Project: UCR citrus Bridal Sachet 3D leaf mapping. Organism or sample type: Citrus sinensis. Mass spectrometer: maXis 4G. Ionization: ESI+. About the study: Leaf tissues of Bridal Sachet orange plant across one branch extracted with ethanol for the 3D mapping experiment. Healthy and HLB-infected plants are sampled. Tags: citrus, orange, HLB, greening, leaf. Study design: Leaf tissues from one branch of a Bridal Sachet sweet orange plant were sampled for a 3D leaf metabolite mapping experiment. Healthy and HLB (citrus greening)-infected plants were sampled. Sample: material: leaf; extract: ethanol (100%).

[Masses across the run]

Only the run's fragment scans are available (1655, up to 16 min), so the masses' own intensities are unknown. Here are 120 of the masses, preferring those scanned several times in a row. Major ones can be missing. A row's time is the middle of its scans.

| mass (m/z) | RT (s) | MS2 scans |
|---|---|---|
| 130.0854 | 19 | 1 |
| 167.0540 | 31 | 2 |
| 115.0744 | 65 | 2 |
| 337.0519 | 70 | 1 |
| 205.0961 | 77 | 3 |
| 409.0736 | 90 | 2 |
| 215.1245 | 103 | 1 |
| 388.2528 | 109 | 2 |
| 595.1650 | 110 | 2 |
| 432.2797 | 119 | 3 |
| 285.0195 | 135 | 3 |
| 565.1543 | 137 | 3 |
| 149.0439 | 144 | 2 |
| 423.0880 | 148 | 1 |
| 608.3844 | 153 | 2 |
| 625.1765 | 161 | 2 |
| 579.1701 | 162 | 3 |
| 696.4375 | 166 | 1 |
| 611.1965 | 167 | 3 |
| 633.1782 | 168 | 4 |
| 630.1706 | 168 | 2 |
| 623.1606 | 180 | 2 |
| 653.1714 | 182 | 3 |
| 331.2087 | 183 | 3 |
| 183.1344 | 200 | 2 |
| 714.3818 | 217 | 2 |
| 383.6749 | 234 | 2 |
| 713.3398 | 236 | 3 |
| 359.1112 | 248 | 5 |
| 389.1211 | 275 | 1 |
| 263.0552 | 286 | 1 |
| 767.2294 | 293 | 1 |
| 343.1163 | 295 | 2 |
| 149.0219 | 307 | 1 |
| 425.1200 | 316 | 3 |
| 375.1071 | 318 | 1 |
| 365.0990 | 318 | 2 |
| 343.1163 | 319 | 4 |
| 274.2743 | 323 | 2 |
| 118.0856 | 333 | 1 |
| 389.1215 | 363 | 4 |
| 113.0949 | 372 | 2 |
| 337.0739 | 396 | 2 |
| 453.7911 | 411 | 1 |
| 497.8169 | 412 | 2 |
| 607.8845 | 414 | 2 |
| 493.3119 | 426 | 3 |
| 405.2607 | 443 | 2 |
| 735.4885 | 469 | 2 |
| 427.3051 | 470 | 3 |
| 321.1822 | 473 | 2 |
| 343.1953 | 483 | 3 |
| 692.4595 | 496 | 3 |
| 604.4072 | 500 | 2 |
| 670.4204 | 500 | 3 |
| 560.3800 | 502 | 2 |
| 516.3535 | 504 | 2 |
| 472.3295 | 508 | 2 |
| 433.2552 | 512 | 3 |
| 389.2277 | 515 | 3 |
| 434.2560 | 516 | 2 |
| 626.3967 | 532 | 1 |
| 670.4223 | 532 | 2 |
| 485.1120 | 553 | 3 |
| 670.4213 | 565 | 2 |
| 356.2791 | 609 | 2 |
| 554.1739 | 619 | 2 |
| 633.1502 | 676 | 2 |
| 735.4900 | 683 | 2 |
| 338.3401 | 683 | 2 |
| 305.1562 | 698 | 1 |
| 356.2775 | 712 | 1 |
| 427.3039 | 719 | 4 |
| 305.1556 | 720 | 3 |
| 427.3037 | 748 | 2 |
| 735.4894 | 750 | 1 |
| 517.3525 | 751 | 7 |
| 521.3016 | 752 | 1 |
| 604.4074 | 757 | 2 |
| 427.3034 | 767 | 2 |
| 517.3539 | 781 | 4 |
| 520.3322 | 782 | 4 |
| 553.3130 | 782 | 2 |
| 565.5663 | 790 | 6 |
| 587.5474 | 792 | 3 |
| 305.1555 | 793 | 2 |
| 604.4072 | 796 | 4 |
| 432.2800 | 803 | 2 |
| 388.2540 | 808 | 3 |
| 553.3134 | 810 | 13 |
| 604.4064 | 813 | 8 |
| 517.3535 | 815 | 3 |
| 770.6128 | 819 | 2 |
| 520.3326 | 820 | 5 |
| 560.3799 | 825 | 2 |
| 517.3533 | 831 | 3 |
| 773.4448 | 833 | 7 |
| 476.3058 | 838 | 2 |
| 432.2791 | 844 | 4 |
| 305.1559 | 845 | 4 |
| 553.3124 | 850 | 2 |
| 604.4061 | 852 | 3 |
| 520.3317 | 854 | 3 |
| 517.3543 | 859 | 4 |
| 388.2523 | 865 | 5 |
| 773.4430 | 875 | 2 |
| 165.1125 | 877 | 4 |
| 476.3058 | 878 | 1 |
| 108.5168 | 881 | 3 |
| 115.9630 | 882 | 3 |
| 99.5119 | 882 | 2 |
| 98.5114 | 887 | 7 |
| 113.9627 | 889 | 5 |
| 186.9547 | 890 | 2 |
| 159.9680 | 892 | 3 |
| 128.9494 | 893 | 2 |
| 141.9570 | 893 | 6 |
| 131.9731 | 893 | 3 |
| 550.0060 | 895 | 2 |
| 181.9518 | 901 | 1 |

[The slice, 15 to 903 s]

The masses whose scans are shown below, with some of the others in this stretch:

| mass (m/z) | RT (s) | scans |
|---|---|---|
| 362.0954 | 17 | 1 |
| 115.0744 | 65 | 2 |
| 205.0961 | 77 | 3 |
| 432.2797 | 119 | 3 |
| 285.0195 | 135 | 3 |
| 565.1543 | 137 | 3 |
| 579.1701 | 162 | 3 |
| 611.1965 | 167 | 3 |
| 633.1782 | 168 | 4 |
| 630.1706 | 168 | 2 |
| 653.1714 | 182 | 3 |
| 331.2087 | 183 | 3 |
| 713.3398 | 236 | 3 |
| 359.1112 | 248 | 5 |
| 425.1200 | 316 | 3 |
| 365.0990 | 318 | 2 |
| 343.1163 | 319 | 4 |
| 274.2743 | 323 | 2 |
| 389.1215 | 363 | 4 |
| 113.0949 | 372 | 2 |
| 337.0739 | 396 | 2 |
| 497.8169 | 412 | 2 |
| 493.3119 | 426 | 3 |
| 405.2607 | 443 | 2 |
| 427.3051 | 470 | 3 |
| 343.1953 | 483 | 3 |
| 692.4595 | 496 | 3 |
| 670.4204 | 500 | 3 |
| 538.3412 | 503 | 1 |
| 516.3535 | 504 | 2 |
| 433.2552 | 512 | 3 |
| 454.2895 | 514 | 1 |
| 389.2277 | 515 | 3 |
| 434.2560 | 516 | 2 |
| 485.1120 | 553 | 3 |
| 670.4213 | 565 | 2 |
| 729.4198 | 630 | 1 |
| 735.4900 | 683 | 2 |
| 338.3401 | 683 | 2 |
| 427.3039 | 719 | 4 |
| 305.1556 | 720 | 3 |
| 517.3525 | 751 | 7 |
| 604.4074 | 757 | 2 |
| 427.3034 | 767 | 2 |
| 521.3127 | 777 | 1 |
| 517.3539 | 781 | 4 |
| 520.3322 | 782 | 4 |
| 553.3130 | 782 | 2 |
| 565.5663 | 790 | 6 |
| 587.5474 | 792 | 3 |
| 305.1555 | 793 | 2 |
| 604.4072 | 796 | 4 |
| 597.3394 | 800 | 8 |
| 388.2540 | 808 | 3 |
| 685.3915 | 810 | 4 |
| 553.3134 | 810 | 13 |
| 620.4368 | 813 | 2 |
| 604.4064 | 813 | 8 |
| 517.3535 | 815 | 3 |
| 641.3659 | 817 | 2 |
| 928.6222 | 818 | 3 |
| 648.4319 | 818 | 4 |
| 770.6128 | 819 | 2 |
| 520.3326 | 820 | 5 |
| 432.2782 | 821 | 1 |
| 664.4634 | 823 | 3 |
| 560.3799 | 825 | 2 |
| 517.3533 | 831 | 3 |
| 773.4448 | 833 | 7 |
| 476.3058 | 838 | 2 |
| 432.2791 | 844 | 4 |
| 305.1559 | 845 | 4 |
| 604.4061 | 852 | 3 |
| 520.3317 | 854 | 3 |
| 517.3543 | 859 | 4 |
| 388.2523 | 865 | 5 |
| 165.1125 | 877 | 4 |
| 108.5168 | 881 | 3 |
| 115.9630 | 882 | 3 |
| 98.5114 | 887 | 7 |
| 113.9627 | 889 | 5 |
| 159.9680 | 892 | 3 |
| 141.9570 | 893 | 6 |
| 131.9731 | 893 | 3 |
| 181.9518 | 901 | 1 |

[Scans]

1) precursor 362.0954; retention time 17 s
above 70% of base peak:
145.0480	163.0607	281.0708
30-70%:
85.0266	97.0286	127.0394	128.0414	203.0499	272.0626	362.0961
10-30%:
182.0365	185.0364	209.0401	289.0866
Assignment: No formula scored well. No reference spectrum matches.

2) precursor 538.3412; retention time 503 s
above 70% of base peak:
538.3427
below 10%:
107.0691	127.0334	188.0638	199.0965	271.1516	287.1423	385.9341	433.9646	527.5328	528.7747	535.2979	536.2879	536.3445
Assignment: By mass alone: 107.0691 C4H11O3+. No formula scored well. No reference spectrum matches.

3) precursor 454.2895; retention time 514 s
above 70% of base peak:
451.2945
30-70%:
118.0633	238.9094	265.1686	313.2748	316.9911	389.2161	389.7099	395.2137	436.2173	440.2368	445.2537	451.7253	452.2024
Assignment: Precursor loses C3H9N to 395.2137. No formula scored well. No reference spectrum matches.

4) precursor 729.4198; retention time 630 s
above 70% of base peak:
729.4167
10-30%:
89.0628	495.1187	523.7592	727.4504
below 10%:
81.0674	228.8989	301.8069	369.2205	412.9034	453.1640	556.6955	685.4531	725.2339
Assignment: The ion is C36H66KO12+. This ion alone may not settle the call.

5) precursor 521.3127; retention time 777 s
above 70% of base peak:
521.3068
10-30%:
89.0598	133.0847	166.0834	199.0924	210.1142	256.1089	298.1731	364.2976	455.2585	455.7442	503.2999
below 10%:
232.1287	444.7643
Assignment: Precursor loses H2O to 503.2999. By mass alone: 89.0598 C4H9O2+. Often a marker: 89.0598 (polyethylene glycol unit); isomers are possible. No formula scored well. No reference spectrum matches.

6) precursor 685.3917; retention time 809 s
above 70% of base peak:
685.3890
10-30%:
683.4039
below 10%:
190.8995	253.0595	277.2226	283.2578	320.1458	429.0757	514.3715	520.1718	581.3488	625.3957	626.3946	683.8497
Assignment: The ion is C34H62KO11+. This ion alone may not settle the call.

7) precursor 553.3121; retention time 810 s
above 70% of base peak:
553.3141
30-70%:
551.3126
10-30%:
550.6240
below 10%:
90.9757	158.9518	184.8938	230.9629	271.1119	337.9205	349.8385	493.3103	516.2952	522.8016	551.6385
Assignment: Tentative composition C28H50KO8+. This ion alone may not settle the call.

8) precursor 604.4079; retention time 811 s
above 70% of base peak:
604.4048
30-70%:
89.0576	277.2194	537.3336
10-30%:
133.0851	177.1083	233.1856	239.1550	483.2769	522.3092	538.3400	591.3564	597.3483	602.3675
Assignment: Tentative composition C28H62NO10S+. This spectrum alone may not be enough to confirm it.

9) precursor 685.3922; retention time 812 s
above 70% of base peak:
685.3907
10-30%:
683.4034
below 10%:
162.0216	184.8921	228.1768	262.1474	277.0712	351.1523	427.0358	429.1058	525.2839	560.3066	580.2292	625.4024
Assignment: The ion is C34H62KO11+. This ion alone may not settle the call.

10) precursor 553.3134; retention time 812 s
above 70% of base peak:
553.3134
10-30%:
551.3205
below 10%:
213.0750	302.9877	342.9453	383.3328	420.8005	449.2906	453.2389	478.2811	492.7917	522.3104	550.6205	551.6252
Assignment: The ion is C28H50KO8+. This ion alone may not settle the call.

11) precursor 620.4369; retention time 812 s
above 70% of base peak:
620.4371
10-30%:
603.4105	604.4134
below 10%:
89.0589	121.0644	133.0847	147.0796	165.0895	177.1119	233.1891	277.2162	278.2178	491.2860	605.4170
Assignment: Tentatively Igepal CA, CC(C)(C)CC(C)(C)c1ccc(OCCOCCOCCOCCOCCOCCOCCOCCOCCO)cc1 (C32H58O10, [M+NH4]+). Confidence 0.60. Likely class: Benzene and substituted derivatives.
Ranked candidates for C32H58O10 [M+NH4]+: 60% Igepal CA, CC(C)(C)CC(C)(C)c1ccc(OCCOCCOCCOCCOCCOCCOCCOCCOCCO)cc1; 13% CCCCCCCCc1ccc(OCCOCCOCCOCCOCCOCCOCCOCCOCCO)cc1; 27% not listed
Fragment ions: 89.0589: C4H9O2+; 121.0644: C8H9O+; 133.0847: C6H13O3+; 147.0796: C10H11O+; 165.0895: C10H13O2+; 277.2162: C18H29O2+; 491.2860: C24H43O10+; 603.4105: C32H59O10+ (loss of NH3); 620.4371: precursor

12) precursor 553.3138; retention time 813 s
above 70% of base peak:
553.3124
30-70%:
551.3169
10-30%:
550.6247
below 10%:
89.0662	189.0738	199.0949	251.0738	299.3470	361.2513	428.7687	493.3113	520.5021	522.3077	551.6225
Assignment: The ion is C28H50KO8+. This ion alone may not settle the call.

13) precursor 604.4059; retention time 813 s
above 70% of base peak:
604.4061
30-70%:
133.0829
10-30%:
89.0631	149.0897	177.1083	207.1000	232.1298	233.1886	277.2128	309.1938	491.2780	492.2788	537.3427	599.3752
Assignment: Tentative composition C28H62NO10S+. This spectrum alone may not be enough to confirm it.

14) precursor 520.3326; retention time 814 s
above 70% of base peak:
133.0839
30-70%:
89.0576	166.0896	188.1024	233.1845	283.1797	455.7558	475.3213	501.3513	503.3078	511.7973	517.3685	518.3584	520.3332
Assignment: Tentative composition C22H50NO12+. A better scan would help confirm this. Much of the strong signal is not assigned to this ion.

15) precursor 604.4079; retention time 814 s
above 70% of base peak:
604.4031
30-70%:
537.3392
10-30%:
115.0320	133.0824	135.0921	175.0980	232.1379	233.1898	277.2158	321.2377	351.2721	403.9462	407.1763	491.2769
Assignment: Tentative composition C28H62NO10S+. This spectrum alone may not be enough to confirm it.

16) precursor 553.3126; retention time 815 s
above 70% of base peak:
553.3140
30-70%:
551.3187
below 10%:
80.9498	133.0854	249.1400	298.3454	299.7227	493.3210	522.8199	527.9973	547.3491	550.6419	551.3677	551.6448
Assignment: The ion is C28H50KO8+. This ion alone may not settle the call.

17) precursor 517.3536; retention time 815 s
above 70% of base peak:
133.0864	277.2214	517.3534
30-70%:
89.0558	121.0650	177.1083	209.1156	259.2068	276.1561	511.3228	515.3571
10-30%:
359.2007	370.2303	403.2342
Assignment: Tentative composition C28H51O8+. What was isolated is the M+2 isotope of that ion.

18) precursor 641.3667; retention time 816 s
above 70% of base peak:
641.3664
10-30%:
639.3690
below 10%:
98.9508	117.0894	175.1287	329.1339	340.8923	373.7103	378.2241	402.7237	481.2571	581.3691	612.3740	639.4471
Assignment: The ion is C32H58KO10+. This ion alone may not settle the call.

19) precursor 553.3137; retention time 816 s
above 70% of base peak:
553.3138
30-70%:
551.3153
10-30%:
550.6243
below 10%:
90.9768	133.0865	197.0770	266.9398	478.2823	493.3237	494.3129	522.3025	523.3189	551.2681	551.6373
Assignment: The ion is C28H50KO8+. This ion alone may not settle the call.

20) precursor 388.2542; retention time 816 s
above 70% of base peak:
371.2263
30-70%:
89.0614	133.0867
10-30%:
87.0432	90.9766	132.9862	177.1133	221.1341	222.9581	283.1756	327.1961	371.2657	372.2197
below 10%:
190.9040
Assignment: Tentative composition C16H38NO9+. A better scan would help confirm this. Confidence 0.70.
Fragment ions: 87.0432: C4H7O2+; 133.0867: C6H13O3+; 283.1756: C12H27O7+; 371.2263: C16H35O9+ (loss of NH3); 372.2197: C15H34NO9+ (loss of CH4)

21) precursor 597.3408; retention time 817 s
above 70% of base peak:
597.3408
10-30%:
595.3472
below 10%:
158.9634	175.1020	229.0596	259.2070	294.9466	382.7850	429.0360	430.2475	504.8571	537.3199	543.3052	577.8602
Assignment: The ion is C30H54KO9+. This ion alone may not settle the call.

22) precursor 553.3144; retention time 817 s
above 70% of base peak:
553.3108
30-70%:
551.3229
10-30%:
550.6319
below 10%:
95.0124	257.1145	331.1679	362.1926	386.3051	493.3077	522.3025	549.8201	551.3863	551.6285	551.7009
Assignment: The ion is C28H50KO8+. This ion alone may not settle the call.

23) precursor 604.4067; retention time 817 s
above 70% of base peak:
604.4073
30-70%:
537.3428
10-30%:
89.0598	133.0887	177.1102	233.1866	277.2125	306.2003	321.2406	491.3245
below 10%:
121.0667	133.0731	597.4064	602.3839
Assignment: Tentative composition C28H62NO10S+. This spectrum alone may not be enough to confirm it. Confidence 0.68.
Fragment ions: 89.0598: C4H9O2+; 121.0667: C5H13OS+; 277.2125: C18H29O2+; 321.2406: C20H33O3+; 537.3428: C27H53O8S+; 604.4073: precursor

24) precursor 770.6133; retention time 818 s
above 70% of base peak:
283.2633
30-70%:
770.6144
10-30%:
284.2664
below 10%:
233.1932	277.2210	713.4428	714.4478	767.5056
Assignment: Tentatively CCCCCCCCCCCCCCCC(=O)OCCOCCOCCOCCOCCOCCOCCOc1ccc(CCCCCCCC)cc1 or a related isomer (C44H80O9, [M+NH4]+). Confidence 0.52. Likely class: Benzene and substituted derivatives. A better scan would help confirm this.
Ranked candidates for C44H80O9 [M+NH4]+: 34% CCCCCCCCCCCCCCCC(=O)OCCOCCOCCOCCOCCOCCOCCOc1ccc(CCCCCCCC)cc1; 3% CCCCCCCCCCCCCCCC(=O)OCCOCCOCCOCCOCCOCCOCCOc1ccc(C(C)(C)CC(C)(C)C)cc1 (in silico); 63% not listed
Fragment ions: 283.2633: C18H35O2+; 770.6144: precursor

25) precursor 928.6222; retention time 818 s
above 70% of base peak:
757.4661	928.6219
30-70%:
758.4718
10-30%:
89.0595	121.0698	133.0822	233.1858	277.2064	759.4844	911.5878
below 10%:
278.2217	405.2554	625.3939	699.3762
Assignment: Precursor loses NH3 to 911.5878. By mass alone: 89.0595 C4H9O2+. No formula scored well. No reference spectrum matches.

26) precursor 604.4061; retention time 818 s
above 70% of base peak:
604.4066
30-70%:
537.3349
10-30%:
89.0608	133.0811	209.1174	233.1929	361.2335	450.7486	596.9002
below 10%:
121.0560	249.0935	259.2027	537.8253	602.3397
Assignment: Tentative composition C28H62NO10S+. This spectrum alone may not be enough to confirm it.

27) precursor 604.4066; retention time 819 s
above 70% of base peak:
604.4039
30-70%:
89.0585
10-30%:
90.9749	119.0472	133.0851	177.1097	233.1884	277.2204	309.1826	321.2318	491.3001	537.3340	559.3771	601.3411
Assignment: Tentative composition C28H62NO10S+. This spectrum alone may not be enough to confirm it.

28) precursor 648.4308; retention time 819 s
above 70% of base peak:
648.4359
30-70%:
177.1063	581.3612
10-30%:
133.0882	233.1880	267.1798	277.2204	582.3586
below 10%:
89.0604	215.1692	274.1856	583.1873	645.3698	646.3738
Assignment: Tentative composition C33H62NO11+. This spectrum alone may not be enough to confirm it. Confidence 0.76.
Fragment ions: 89.0604: C4H9O2+; 267.1798: C12H27O6+; 581.3612: C32H53O9+; 582.3586: C31H52NO9+; 648.4359: precursor

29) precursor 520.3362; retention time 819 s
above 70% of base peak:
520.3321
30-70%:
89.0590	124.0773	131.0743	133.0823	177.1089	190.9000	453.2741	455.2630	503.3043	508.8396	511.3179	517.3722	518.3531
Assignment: Tentative composition C22H50NO12+. A better scan would help confirm this. Much of the strong signal is not assigned to this ion.

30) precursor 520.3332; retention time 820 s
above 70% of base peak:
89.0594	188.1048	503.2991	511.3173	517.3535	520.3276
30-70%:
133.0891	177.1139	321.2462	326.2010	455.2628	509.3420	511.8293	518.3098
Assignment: Tentative composition C22H50NO12+. A better scan would help confirm this.

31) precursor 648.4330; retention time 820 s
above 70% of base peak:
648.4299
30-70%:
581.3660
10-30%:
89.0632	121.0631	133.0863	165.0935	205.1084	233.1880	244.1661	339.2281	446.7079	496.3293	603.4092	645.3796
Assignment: Tentative composition C33H62NO11+. This spectrum alone may not be enough to confirm it. Confidence 0.82.
Fragment ions: 121.0631: C8H9O+; 133.0863: C6H13O3+; 339.2281: C23H31O2+; 581.3660: C32H53O9+; 603.4092: C32H59O10+ (loss of CH3NO); 648.4299: precursor

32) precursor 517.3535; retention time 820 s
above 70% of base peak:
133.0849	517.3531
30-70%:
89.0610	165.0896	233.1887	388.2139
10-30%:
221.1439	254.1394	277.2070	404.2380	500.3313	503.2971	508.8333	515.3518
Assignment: Tentative composition C28H51O8+. What was isolated is the M+2 isotope of that ion.

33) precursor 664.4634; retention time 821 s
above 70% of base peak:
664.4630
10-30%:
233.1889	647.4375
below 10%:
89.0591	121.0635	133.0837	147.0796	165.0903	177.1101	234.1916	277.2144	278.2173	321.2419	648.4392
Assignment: Tentatively Oxtoxynol-10, CC(C)(C)CC(C)(C)c1ccc(OCCOCCOCCOCCOCCOCCOCCOCCOCCOCCO)cc1 (C34H62O11, [M+NH4]+). Confidence 0.60. Likely class: Benzene and substituted derivatives.
Ranked candidates for C34H62O11 [M+NH4]+: 60% Oxtoxynol-10, CC(C)(C)CC(C)(C)c1ccc(OCCOCCOCCOCCOCCOCCOCCOCCOCCOCCO)cc1; 10% CCCCCCCCc1ccc(OCCOCCOCCOCCOCCOCCOCCOCCOCCOCCO)cc1; 4% CCCCCC(C)(C)c1ccc(OCCOCCOCCOCCOCCOCCOCCOCCOCCOCCO)cc1; 26% not listed
Fragment ions: 89.0591: C4H9O2+; 121.0635: C8H9O+; 147.0796: C10H11O+; 165.0903: C10H13O2+; 277.2144: C18H29O2+; 321.2419: C20H33O3+; 647.4375: C34H63O11+ (loss of NH3); 664.4630: precursor

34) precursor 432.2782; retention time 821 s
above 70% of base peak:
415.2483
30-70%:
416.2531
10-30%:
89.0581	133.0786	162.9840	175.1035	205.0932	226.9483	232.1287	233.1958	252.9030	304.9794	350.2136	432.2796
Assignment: [M+NH4]+ of C18H38O10, probably Nonaethylene glycol, OCCOCCOCCOCCOCCOCCOCCOCCOCCO. Confidence 0.81. Likely class: Organooxygen compounds. A better scan would help confirm this.
Ranked candidates for C18H38O10 [M+NH4]+: 81% Nonaethylene glycol, OCCOCCOCCOCCOCCOCCOCCOCCOCCO; 19% not listed
Fragment ions: 89.0581: C4H9O2+; 350.2136: C16H32NO7+; 415.2483: C18H39O10+ (loss of NH3); 432.2796: precursor

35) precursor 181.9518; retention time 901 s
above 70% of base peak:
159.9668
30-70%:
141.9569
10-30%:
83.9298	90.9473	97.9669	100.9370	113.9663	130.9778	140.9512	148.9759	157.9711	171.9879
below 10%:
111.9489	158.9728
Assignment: Reads as inorganic or metal-containing ion. A better scan would help confirm this. Confidence 0.78.

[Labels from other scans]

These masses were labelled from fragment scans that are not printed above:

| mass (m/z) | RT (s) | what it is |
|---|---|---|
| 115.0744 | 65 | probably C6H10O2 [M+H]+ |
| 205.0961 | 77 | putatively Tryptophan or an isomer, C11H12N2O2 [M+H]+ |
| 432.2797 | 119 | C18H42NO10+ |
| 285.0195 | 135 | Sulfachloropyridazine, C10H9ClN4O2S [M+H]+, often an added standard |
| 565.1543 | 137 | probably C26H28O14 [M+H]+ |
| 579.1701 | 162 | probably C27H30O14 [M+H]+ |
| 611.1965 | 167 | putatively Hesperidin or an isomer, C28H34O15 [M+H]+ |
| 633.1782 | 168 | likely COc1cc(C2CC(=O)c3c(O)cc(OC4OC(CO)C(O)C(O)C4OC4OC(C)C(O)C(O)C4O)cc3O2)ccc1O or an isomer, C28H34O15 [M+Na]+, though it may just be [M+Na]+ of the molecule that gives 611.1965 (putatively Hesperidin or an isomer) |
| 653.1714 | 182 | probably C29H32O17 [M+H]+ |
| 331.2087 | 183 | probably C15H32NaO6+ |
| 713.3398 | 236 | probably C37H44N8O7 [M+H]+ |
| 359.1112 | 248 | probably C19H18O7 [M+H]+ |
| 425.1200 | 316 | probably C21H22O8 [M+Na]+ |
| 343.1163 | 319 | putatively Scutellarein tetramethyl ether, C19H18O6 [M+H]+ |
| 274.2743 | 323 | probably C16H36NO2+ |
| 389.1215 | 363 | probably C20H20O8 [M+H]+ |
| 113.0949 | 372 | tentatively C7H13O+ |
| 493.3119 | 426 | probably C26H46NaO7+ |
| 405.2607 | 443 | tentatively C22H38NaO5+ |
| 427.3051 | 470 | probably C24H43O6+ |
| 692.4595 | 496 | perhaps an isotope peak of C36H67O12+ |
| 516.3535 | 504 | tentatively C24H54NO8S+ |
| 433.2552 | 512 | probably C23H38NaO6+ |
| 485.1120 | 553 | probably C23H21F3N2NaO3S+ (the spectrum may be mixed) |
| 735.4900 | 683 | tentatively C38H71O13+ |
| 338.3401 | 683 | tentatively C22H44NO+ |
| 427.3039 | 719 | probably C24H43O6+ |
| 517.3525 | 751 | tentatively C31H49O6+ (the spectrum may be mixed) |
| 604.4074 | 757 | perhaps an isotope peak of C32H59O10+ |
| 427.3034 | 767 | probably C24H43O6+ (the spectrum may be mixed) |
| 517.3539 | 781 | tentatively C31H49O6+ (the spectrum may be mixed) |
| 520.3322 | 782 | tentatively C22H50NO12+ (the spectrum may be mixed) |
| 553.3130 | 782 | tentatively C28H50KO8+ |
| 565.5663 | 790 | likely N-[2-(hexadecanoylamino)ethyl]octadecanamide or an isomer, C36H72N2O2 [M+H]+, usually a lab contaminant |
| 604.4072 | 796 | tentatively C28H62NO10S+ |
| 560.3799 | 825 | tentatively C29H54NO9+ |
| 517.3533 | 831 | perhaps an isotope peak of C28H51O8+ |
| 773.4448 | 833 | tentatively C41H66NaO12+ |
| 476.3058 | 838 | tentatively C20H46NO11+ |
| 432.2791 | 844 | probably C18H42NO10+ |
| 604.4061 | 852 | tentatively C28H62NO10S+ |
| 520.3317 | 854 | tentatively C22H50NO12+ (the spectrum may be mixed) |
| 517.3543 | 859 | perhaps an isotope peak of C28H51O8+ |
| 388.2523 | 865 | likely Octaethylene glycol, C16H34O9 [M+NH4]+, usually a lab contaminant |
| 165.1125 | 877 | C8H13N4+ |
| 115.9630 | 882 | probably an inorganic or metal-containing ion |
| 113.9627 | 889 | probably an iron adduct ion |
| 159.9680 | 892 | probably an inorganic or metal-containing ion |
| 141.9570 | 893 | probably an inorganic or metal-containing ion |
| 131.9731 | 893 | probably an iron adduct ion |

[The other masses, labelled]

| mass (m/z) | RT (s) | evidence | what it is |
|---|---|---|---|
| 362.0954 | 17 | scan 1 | not assigned |
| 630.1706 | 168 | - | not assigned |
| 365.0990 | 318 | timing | probably [M+Na]+ of the molecule that gives 343.1163 (putatively Scutellarein tetramethyl ether) |
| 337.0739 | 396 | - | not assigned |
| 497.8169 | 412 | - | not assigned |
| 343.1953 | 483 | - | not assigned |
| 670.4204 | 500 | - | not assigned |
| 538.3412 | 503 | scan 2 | not assigned |
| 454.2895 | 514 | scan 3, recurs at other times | not assigned (perhaps background, or a peak's tail) |
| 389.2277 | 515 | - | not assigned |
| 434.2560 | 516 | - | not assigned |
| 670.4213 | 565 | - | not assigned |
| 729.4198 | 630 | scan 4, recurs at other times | probably C36H66KO12+ (perhaps background, or a peak's tail) |
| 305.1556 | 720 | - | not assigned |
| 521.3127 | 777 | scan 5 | not assigned |
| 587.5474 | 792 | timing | probably [M+Na]+ of the molecule that gives 565.5663 (likely N-[2-(hexadecanoylamino)ethyl]octadecanamide or an isomer), usually a lab contaminant |
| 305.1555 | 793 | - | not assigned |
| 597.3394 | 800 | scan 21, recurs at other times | probably C30H54KO9+ (perhaps background, or a peak's tail) |
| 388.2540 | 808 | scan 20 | tentatively C16H38NO9+ |
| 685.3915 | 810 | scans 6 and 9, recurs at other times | probably C34H62KO11+ (perhaps background, or a peak's tail) |
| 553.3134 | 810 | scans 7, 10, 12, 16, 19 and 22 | tentatively C28H50KO8+ |
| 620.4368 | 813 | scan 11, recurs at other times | tentatively Igepal CA, C32H58O10 [M+NH4]+, usually a lab contaminant (perhaps background, or a peak's tail) |
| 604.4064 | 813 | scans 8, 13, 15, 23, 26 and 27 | tentatively C28H62NO10S+ |
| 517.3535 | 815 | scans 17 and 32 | perhaps an isotope peak of C28H51O8+ |
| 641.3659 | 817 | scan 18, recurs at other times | probably C32H58KO10+ (perhaps background, or a peak's tail) |
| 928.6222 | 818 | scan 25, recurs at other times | not assigned (perhaps background, or a peak's tail) |
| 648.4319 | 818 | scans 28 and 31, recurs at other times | tentatively C33H62NO11+ (perhaps background, or a peak's tail) |
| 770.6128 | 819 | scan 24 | tentatively CCCCCCCCCCCCCCCC(=O)OCCOCCOCCOCCOCCOCCOCCOc1ccc(CCCCCCCC)cc1 or an isomer, C44H80O9 [M+NH4]+, usually a lab contaminant |
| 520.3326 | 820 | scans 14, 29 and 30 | tentatively C22H50NO12+ (the spectrum may be mixed) |
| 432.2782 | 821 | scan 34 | likely Nonaethylene glycol, C18H38O10 [M+NH4]+, usually a lab contaminant |
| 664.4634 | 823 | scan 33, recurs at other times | tentatively Oxtoxynol-10, C34H62O11 [M+NH4]+, usually a lab contaminant (perhaps background, or a peak's tail) |
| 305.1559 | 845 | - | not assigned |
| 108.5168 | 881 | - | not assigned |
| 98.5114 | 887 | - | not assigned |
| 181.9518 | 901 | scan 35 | probably an inorganic or metal-containing ion |

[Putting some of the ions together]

- At 319 s, 2 masses probably come from one molecule, putatively Scutellarein tetramethyl ether (C19H18O6): 343.1163 [M+H]+ and 365.0990 [M+Na]+.
- At 790 s, 2 masses probably come from one molecule, likely N-[2-(hexadecanoylamino)ethyl]octadecanamide or an isomer (C36H72N2O2), usually a lab contaminant: 565.5663 [M+H]+ and 587.5474 [M+Na]+.